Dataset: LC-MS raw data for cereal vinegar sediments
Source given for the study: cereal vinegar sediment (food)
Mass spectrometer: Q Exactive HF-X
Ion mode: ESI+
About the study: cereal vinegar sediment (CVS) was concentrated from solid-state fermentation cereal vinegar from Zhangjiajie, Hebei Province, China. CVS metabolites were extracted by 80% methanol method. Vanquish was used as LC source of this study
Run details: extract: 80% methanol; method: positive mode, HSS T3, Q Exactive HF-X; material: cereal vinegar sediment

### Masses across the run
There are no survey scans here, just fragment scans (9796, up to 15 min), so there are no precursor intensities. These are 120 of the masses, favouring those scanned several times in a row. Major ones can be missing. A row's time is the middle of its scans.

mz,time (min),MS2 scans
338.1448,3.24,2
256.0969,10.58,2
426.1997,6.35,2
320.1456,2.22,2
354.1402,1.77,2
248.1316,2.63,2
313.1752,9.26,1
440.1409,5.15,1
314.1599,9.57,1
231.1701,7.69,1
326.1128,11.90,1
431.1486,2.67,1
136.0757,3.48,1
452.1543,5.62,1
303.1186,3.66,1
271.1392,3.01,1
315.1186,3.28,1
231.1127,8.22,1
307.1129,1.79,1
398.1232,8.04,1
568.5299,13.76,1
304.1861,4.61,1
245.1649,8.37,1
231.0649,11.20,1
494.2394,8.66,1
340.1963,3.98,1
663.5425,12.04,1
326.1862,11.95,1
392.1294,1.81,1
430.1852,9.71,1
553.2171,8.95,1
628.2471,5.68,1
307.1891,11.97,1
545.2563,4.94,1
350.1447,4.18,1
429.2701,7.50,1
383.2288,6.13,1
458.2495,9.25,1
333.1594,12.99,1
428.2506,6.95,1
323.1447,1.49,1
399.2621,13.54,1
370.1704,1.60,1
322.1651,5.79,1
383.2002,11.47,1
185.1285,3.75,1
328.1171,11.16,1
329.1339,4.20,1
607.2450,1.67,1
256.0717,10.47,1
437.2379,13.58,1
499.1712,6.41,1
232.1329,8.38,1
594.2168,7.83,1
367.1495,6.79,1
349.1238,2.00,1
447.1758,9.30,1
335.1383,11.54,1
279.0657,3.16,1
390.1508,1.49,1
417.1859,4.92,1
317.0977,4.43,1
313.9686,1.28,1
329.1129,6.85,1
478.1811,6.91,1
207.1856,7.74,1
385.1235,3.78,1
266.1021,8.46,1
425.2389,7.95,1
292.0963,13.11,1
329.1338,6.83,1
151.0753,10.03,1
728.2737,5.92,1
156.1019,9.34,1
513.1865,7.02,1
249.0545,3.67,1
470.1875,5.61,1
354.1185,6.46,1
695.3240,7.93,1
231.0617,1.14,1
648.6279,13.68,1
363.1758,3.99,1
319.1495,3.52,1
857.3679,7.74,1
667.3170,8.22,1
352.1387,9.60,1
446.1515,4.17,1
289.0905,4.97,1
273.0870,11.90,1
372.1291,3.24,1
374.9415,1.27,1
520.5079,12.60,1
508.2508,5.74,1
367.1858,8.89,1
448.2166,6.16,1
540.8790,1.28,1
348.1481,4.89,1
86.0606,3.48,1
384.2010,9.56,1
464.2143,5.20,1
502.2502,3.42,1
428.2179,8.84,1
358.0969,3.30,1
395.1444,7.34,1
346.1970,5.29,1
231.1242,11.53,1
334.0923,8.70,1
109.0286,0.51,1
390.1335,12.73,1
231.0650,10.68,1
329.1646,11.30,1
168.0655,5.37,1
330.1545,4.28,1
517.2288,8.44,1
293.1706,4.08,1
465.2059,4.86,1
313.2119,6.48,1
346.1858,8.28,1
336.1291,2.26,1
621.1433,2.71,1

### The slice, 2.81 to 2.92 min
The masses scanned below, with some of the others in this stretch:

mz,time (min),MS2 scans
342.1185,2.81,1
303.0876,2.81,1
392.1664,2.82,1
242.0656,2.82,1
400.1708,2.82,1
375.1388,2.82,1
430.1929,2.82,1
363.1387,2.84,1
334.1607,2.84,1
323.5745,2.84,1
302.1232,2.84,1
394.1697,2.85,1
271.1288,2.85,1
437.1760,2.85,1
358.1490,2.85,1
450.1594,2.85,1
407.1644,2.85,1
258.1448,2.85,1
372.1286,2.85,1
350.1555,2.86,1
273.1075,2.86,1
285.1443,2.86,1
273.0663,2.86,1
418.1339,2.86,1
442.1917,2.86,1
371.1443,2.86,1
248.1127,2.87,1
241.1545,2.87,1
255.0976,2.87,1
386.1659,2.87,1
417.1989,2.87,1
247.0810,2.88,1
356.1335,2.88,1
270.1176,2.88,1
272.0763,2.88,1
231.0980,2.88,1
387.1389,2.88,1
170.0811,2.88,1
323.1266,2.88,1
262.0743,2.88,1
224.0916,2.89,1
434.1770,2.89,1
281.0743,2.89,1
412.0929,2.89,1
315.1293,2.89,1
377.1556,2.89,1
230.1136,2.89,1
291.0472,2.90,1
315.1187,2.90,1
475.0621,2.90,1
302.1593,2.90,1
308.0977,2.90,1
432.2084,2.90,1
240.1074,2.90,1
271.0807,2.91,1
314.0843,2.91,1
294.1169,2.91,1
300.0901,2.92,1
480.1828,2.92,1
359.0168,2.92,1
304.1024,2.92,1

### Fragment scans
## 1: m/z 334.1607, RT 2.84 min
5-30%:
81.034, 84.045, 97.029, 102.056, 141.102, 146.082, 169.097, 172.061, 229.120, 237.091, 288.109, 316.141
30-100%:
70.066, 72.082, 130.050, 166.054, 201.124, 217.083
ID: Likely formula C13H23N3O7 ([M+H]+, ion C13H24N3O7+). Estimated probability 0.99.
Annotated peaks: 70.066 C4H8N+ | 72.082 C4H10N+ | 81.034 C5H5O+ | 84.045 C4H6NO+ | 97.029 C5H5O2+ | 102.056 C4H8NO2+ | 130.050 C5H8NO3+ | 141.102 C7H13N2O+ | 146.082 C6H12NO3+ | 166.054 C11H6N2+• | 169.097 C8H13N2O2+ | 172.061 C7H10NO4+ | 201.124 C9H17N2O3+ | 217.083 C8H13N2O5+ | 229.120 C10H17N2O4+ | 288.109 C12H18NO7+ (CH6N2 lost)

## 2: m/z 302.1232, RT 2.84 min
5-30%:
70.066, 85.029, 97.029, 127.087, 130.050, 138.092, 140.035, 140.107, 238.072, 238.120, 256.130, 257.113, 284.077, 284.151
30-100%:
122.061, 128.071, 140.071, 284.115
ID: Likely formula C13H19NO7 ([M+H]+, ion C13H20NO7+). Estimated probability 0.86.
Annotated peaks: 70.066 C4H8N+ | 85.029 C4H5O2+ | 97.029 C5H5O2+ | 122.061 C7H8NO+ | 128.071 C6H10NO2+ | 130.050 C5H8NO3+ | 138.092 C8H12NO+ | 140.035 C6H6NO3+ | 140.071 C7H10NO2+ | 140.107 C8H14NO+ | 238.072 C11H12NO5+ | 284.115 C13H18NO6+ (H2O lost)

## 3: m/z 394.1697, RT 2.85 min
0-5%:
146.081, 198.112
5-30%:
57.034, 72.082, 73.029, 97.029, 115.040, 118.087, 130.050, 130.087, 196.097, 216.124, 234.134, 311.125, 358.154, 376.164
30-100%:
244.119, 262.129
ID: Composition C16H28NO10+; not identified further. Estimated probability 1.00.
Annotated peaks: 57.034 C3H5O+ | 72.082 C4H10N+ | 73.029 C3H5O2+ | 97.029 C5H5O2+ | 115.040 C5H7O3+ | 118.087 C5H12NO2+ | 130.050 C5H8NO3+ | 130.087 C6H12NO2+ | 146.081 C6H12NO3+ | 196.097 C10H14NO3+ | 198.112 C10H16NO3+ | 216.124 C10H18NO4+ | 234.134 C10H20NO5+ | 244.119 C11H18NO5+ | 262.129 C11H20NO6+

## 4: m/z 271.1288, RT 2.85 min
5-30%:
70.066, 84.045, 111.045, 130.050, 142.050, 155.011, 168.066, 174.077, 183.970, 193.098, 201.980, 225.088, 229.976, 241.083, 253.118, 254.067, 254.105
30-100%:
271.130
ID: Composition C12H19N2O5+; not identified further. This ion alone may not settle the call. Estimated probability 0.97.
Annotated peaks: 70.066 C4H8N+ | 84.045 C4H6NO+ | 111.045 C6H7O2+ | 130.050 C5H8NO3+ | 142.050 C6H8NO3+ | 168.066 C8H10NO3+ | 174.077 C7H12NO4+ (C5H7NO lost) | 193.098 C10H13N2O2+ (C2H6O3 lost) | 225.088 C10H13N2O4+ (C2H6O lost) | 241.083 C10H13N2O5+ (C2H6 lost) | 271.130 C12H19N2O5+ precursor

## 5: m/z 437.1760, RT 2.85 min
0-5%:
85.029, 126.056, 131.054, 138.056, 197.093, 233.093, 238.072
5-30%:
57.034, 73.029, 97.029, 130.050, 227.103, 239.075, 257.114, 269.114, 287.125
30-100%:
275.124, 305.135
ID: Likely formula C17H28N2O11 ([M+H]+, ion C17H29N2O11+). Estimated probability 0.72.
Annotated peaks: 57.034 C3H5O+ | 73.029 C3H5O2+ | 85.029 C4H5O2+ | 97.029 C5H5O2+ | 130.050 C5H8NO3+ | 197.093 C9H13N2O3+ | 227.103 C10H15N2O4+ | 257.114 C11H17N2O5+ | 269.114 C12H17N2O5+ | 275.124 C11H19N2O6+ | 287.125 C12H19N2O6+ | 305.135 C12H21N2O7+

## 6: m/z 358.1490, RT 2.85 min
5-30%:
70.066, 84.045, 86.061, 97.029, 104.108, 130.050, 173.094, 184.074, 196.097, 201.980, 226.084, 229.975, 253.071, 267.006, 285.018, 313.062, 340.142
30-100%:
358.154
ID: Mass differences fit C6H10O5 to 196.097. Small ions: 130.050 C5H8NO3+, 104.108 C5H14NO+, 97.029 C5H5O2+, 86.061 C4H8NO+, 84.045 C4H6NO+, 70.066 C4H8N+. Possible markers: 104.108 (choline), 84.045 (glutamate or glutamine fragment), 70.066 (proline immonium).

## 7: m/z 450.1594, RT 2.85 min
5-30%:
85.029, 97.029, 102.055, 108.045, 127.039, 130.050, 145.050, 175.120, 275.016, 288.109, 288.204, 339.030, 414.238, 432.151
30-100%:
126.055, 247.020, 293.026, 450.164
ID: Mass differences fit H2O to 432.151, C6H10O5 to 288.109, C12H20O10 to 126.055. Small ions: 145.050 C6H9O4+, 130.050 C5H8NO3+, 127.039 C6H7O3+, 126.055 C6H8NO2+, 108.045 C6H6NO+, 102.055 C4H8NO2+, 97.029 C5H5O2+, 85.029 C4H5O2+.

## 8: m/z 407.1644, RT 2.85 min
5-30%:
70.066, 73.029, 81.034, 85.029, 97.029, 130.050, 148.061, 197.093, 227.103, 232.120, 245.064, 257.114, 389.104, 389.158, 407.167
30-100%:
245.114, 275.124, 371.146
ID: Likely formula C16H26N2O10 ([M+H]+, ion C16H27N2O10+). Estimated probability 0.74.
Annotated peaks: 70.066 C4H8N+ | 73.029 C3H5O2+ | 81.034 C5H5O+ | 85.029 C4H5O2+ | 97.029 C5H5O2+ | 130.050 C5H8NO3+ | 148.061 C5H10NO4+ | 197.093 C9H13N2O3+ | 227.103 C10H15N2O4+ | 232.120 C10H18NO5+ | 245.114 C10H17N2O5+ | 257.114 C11H17N2O5+ | 275.124 C11H19N2O6+ | 371.146 C16H23N2O8+ (2 H2O lost) | 389.158 C16H25N2O9+ (H2O lost) | 407.167 C16H27N2O10+ precursor

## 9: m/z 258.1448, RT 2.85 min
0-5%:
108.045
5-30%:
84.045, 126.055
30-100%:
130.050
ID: Composition C11H20N3O4+; not identified further. Estimated probability 0.94.
Annotated peaks: 84.045 C4H6NO+ | 126.055 C6H8NO2+ | 130.050 C5H8NO3+

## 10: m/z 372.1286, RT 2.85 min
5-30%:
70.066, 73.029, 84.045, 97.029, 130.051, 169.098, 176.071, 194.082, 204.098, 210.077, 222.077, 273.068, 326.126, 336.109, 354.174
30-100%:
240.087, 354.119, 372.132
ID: Likely formula C16H21NO9 ([M+H]+, ion C16H22NO9+). Estimated probability 0.85.
Annotated peaks: 70.066 C4H8N+ | 73.029 C3H5O2+ | 84.045 C4H6NO+ | 97.029 C5H5O2+ | 130.051 C5H8NO3+ | 176.071 C10H10NO2+ | 194.082 C10H12NO3+ | 210.077 C10H12NO4+ | 222.077 C11H12NO4+ | 240.087 C11H14NO5+ | 326.126 C15H20NO7+ (CH2O2 lost) | 336.109 C16H18NO7+ (2 H2O lost) | 354.119 C16H20NO8+ (H2O lost) | 372.132 C16H22NO9+ precursor

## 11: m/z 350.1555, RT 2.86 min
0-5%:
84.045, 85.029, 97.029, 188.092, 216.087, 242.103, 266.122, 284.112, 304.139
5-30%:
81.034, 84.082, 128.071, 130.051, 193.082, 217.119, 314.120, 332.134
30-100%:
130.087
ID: Tentative composition C13H24N3O8+. Estimated probability 0.56.
Annotated peaks: 81.034 C5H5O+ | 84.082 C5H10N+ | 97.029 C5H5O2+ | 128.071 C6H10NO2+ | 130.051 C5H8NO3+ | 130.087 C6H12NO2+ | 193.082 C6H13N2O5+ | 217.119 C9H17N2O4+

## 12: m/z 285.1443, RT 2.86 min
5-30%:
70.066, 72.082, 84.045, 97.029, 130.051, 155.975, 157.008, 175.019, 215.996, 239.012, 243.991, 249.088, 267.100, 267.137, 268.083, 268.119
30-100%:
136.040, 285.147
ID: Tentative composition C13H21N2O5+.

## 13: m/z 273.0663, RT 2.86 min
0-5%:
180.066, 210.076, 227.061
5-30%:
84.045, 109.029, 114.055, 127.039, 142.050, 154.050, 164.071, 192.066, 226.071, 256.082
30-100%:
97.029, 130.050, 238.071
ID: Small ions: 142.050 C6H8NO3+, 130.050 C5H8NO3+, 114.055 C5H8NO2+, 109.029 C6H5O2+, 84.045 C4H6NO+.

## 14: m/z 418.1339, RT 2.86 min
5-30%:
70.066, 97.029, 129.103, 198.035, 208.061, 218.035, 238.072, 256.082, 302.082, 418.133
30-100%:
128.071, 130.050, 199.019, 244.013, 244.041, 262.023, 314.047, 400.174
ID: Tentative composition C17H24NO11+. This ion alone may not settle the call.

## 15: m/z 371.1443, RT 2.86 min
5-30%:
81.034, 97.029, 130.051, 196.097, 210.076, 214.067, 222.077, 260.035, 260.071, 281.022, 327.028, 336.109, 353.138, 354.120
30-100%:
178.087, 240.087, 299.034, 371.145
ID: Tentative composition C16H23N2O8+. This scan alone may not settle the call. Estimated probability 0.83.
Annotated peaks: 81.034 C5H5O+ | 97.029 C5H5O2+ | 130.051 C5H8NO3+ | 178.087 C10H12NO2+ | 196.097 C10H14NO3+ | 222.077 C11H12NO4+ | 240.087 C11H14NO5+ | 336.109 C16H18NO7+ (H2O + NH3 lost) | 354.120 C16H20NO8+ (NH3 lost) | 371.145 C16H23N2O8+ precursor

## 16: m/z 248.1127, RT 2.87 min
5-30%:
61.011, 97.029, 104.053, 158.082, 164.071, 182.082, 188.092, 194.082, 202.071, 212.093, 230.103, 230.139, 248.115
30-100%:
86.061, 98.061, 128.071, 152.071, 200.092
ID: Composition C10H18NO6+; not identified further. Estimated probability 0.99.
Annotated peaks: 86.061 C4H8NO+ | 97.029 C5H5O2+ | 98.061 C5H8NO+ | 128.071 C6H10NO2+ | 152.071 C8H10NO2+ | 158.082 C7H12NO3+ (C3H6O3 lost) | 164.071 C9H10NO2+ | 182.082 C9H12NO3+ | 188.092 C8H14NO4+ (C2H4O2 lost) | 194.082 C10H12NO3+ (3 H2O lost) | 200.092 C9H14NO4+ (CH4O2 lost) | 202.071 C8H12NO5+ (C2H6O lost) | 212.093 C10H14NO4+ (2 H2O lost) | 230.103 C10H16NO5+ (H2O lost) | 248.115 C10H18NO6+ precursor

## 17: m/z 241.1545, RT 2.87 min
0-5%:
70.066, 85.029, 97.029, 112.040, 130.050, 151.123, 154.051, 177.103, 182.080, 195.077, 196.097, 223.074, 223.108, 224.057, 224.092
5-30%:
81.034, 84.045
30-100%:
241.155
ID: Tentative composition C12H21N2O3+. This ion alone may not settle the call. Estimated probability 0.59.
Annotated peaks: 70.066 C4H8N+ | 81.034 C5H5O+ | 84.045 C4H6NO+ | 85.029 C4H5O2+ | 97.029 C5H5O2+ | 112.040 C5H6NO2+ | 130.050 C5H8NO3+ | 151.123 C9H15N2+ (C3H6O3 lost) | 154.051 C7H8NO3+ (C5H13N lost) | 177.103 C10H13N2O+ | 196.097 C10H14NO3+ (C2H7N lost) | 241.155 C12H21N2O3+ precursor

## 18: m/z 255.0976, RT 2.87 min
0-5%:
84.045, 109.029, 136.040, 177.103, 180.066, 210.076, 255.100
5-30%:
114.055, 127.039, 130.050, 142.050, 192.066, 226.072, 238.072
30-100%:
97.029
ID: Composition C11H15N2O5+; not identified further. Estimated probability 0.99.
Annotated peaks: 84.045 C4H6NO+ | 97.029 C5H5O2+ | 114.055 C5H8NO2+ | 127.039 C6H7O3+ | 130.050 C5H8NO3+ | 142.050 C6H8NO3+ | 192.066 C10H10NO3+ (CH5NO2 lost) | 226.072 C10H12NO5+ (CH3N lost) | 238.072 C11H12NO5+ (NH3 lost) | 255.100 C11H15N2O5+ precursor

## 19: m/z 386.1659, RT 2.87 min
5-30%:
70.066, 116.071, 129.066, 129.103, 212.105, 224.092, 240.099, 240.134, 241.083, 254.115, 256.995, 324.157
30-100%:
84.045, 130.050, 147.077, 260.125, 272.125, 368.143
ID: Small ions: 147.077 C5H11N2O3+, 130.050 C5H8NO3+, 129.103 C6H13N2O+, 129.066 C5H9N2O2+, 116.071 C5H10NO2+, 84.045 C4H6NO+, 70.066 C4H8N+. Possible markers: 84.045 (glutamate or glutamine fragment), 70.066 (proline immonium).

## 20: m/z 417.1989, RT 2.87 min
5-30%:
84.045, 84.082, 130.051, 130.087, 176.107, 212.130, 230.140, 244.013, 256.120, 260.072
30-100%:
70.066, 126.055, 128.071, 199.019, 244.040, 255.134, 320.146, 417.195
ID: Small ions: 130.087 C6H12NO2+, 130.051 C5H8NO3+, 128.071 C6H10NO2+, 126.055 C6H8NO2+, 84.082 C5H10N+, 84.045 C4H6NO+, 70.066 C4H8N+. Possible markers: 84.082 (lysine or pipecolate immonium), 84.045 (glutamate or glutamine fragment), 70.066 (proline immonium).

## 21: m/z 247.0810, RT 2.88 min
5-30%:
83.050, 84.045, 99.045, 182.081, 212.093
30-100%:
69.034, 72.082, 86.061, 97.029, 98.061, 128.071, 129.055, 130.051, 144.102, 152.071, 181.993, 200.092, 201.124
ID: Small ions: 152.071 C8H10NO2+, 130.051 C5H8NO3+, 129.055 C6H9O3+, 128.071 C6H10NO2+, 99.045 C5H7O2+, 98.061 C5H8NO+, 97.029 C5H5O2+, 86.061 C4H8NO+, 84.045 C4H6NO+, 83.050 C5H7O+, 72.082 C4H10N+, 69.034 C4H5O+. Possible markers: 84.045 (glutamate or glutamine fragment).

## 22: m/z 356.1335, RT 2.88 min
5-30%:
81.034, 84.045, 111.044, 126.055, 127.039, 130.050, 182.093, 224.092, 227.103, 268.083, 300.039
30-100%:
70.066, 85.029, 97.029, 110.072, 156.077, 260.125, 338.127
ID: Mass differences fit C5H8O4 to 224.092. Small ions: 156.077 C6H10N3O2+, 130.050 C5H8NO3+, 127.039 C6H7O3+, 126.055 C6H8NO2+, 111.044 C6H7O2+, 110.072 C5H8N3+, 97.029 C5H5O2+, 85.029 C4H5O2+, 84.045 C4H6NO+, 81.034 C5H5O+, 70.066 C4H8N+. Possible markers: 110.072 (histidine immonium), 84.045 (glutamate or glutamine fragment), 70.066 (proline immonium).

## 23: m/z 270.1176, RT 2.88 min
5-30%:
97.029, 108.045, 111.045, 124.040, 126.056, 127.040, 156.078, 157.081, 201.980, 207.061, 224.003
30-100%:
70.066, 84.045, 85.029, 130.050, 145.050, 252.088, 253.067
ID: Tentative composition C9H20NO8+. Estimated probability 0.53.
Annotated peaks: 70.066 C4H8N+ | 84.045 C4H6NO+ | 85.029 C4H5O2+ | 97.029 C5H5O2+ | 108.045 C6H6NO+ | 111.045 C6H7O2+ | 124.040 C6H6NO2+ | 126.056 C6H8NO2+ | 127.040 C6H7O3+ | 130.050 C5H8NO3+ | 145.050 C6H9O4+

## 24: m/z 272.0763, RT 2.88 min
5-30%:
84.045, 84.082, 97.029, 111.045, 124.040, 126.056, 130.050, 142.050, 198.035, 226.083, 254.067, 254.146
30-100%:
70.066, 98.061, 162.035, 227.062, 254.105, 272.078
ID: Tentative composition C11H14NO7+. This ion alone may not settle the call.

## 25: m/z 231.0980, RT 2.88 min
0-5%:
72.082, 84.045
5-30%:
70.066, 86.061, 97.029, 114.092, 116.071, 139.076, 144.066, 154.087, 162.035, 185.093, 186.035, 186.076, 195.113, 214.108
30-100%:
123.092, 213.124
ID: Likely formula C9H14N2O5 ([M+H]+, ion C9H15N2O5+). Much of the strong signal is not assigned to this ion.

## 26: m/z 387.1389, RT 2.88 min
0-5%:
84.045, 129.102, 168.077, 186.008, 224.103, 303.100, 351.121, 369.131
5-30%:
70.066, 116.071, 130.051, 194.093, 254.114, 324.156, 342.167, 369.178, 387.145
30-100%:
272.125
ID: Tentative composition C16H23N2O9+. The call may need more than this one scan.

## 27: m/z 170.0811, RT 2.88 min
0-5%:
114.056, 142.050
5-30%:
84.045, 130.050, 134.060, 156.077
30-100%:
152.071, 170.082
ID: Composition C8H12NO3+; not identified further. Estimated probability 1.00.
Annotated peaks: 84.045 C4H6NO+ (C4H6O2 lost) | 130.050 C5H8NO3+ (C3H4 lost) | 134.060 C8H8NO+ (2 H2O lost) | 152.071 C8H10NO2+ (H2O lost) | 170.082 C8H12NO3+ precursor

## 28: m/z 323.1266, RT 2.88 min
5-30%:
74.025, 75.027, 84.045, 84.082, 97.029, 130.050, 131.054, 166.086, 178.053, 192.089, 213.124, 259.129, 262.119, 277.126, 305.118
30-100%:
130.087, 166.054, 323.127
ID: Formula candidates: C12H23N2O6S+, score 0.56. If right, neutral C12H22N2O6S, [M+H]+. Under C12H23N2O6S+: fragment formulas: 305.118 C12H21N2O5S+, 259.129 C11H19N2O5+, 213.124 C10H17N2O3+, 178.053 C6H12NO3S+, 166.054 C5H12NO3S+, 130.087 C6H12NO2+, 130.050 C5H8NO3+, 97.029 C5H5O2+, 84.082 C5H10N+, 84.045 C4H6NO+, 75.027 C3H7S+, 74.025 C2H4NO2+.

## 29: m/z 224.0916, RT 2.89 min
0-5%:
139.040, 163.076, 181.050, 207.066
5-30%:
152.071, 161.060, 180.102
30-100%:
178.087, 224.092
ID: Composition C11H14NO4+; not identified further. Estimated probability 1.00.
Annotated peaks: 152.071 C8H10NO2+ (C3H4O2 lost) | 161.060 C10H9O2+ (CH5NO2 lost) | 178.087 C10H12NO2+ (CH2O2 lost) | 180.102 C10H14NO2+ (CO2 lost) | 181.050 C9H9O4+ (C2H5N lost) | 224.092 C11H14NO4+ precursor

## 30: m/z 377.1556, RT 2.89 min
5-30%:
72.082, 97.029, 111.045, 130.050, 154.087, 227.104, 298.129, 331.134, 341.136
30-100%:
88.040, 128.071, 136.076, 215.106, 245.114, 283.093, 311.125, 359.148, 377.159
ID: Tentative composition C15H25N2O9+. Estimated probability 0.72.
Annotated peaks: 72.082 C4H10N+ | 88.040 C3H6NO2+ | 97.029 C5H5O2+ | 111.045 C6H7O2+ | 128.071 C6H10NO2+ | 130.050 C5H8NO3+ | 136.076 C8H10NO+ | 154.087 C8H12NO2+ | 227.104 C10H15N2O4+ | 245.114 C10H17N2O5+ | 298.129 C14H20NO6+ (CH5NO3 lost) | 311.125 C14H19N2O6+ | 341.136 C15H21N2O7+ (2 H2O lost) | 359.148 C15H23N2O8+ (H2O lost) | 377.159 C15H25N2O9+ precursor

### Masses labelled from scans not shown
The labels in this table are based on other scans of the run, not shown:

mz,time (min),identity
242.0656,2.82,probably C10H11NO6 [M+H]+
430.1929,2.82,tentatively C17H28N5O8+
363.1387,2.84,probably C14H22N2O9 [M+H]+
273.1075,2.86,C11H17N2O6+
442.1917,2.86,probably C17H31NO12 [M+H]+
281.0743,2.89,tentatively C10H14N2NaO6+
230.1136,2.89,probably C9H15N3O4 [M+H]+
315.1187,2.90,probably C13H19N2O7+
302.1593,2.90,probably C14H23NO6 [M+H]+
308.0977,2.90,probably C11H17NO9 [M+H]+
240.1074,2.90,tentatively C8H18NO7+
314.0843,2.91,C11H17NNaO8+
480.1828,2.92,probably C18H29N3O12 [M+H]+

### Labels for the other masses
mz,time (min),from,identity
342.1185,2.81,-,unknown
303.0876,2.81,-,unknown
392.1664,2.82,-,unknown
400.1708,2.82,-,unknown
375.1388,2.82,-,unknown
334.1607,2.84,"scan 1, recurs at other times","probably C13H23N3O7 [M+H]+ (perhaps background, or a peak's tail)"
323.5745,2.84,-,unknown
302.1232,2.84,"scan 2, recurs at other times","probably C13H19NO7 [M+H]+ (perhaps background, or a peak's tail)"
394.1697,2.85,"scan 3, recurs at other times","C16H28NO10+ (perhaps background, or a peak's tail)"
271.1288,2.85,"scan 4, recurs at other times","probably C12H19N2O5+ (perhaps background, or a peak's tail)"
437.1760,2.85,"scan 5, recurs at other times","probably C17H28N2O11 [M+H]+ (perhaps background, or a peak's tail)"
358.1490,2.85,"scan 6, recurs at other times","unknown (perhaps background, or a peak's tail)"
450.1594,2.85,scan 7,unknown
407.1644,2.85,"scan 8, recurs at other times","probably C16H26N2O10 [M+H]+ (perhaps background, or a peak's tail)"
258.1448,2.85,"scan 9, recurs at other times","C11H20N3O4+ (perhaps background, or a peak's tail)"
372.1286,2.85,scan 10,probably C16H21NO9 [M+H]+
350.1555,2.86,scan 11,tentatively C13H24N3O8+
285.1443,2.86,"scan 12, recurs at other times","tentatively C13H21N2O5+ (perhaps background, or a peak's tail)"
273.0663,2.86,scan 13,unknown
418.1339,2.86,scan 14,tentatively C17H24NO11+
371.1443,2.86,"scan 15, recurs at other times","tentatively C16H23N2O8+ (perhaps background, or a peak's tail)"
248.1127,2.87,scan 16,C10H18NO6+
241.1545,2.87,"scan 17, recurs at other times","tentatively C12H21N2O3+ (perhaps background, or a peak's tail)"
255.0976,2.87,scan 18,C11H15N2O5+
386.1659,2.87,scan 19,unknown
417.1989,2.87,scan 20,unknown
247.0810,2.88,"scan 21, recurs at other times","unknown (perhaps background, or a peak's tail)"
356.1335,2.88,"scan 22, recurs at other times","unknown (perhaps background, or a peak's tail)"
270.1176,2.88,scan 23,tentatively C9H20NO8+
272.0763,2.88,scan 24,tentatively C11H14NO7+
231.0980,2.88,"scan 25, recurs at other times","probably C9H14N2O5 [M+H]+ (the spectrum may be mixed) (perhaps background, or a peak's tail)"
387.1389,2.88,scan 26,tentatively C16H23N2O9+
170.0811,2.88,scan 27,C8H12NO3+
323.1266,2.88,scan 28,unknown
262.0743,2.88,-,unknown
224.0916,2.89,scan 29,C11H14NO4+
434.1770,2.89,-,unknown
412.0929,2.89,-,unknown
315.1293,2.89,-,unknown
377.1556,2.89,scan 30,tentatively C15H25N2O9+
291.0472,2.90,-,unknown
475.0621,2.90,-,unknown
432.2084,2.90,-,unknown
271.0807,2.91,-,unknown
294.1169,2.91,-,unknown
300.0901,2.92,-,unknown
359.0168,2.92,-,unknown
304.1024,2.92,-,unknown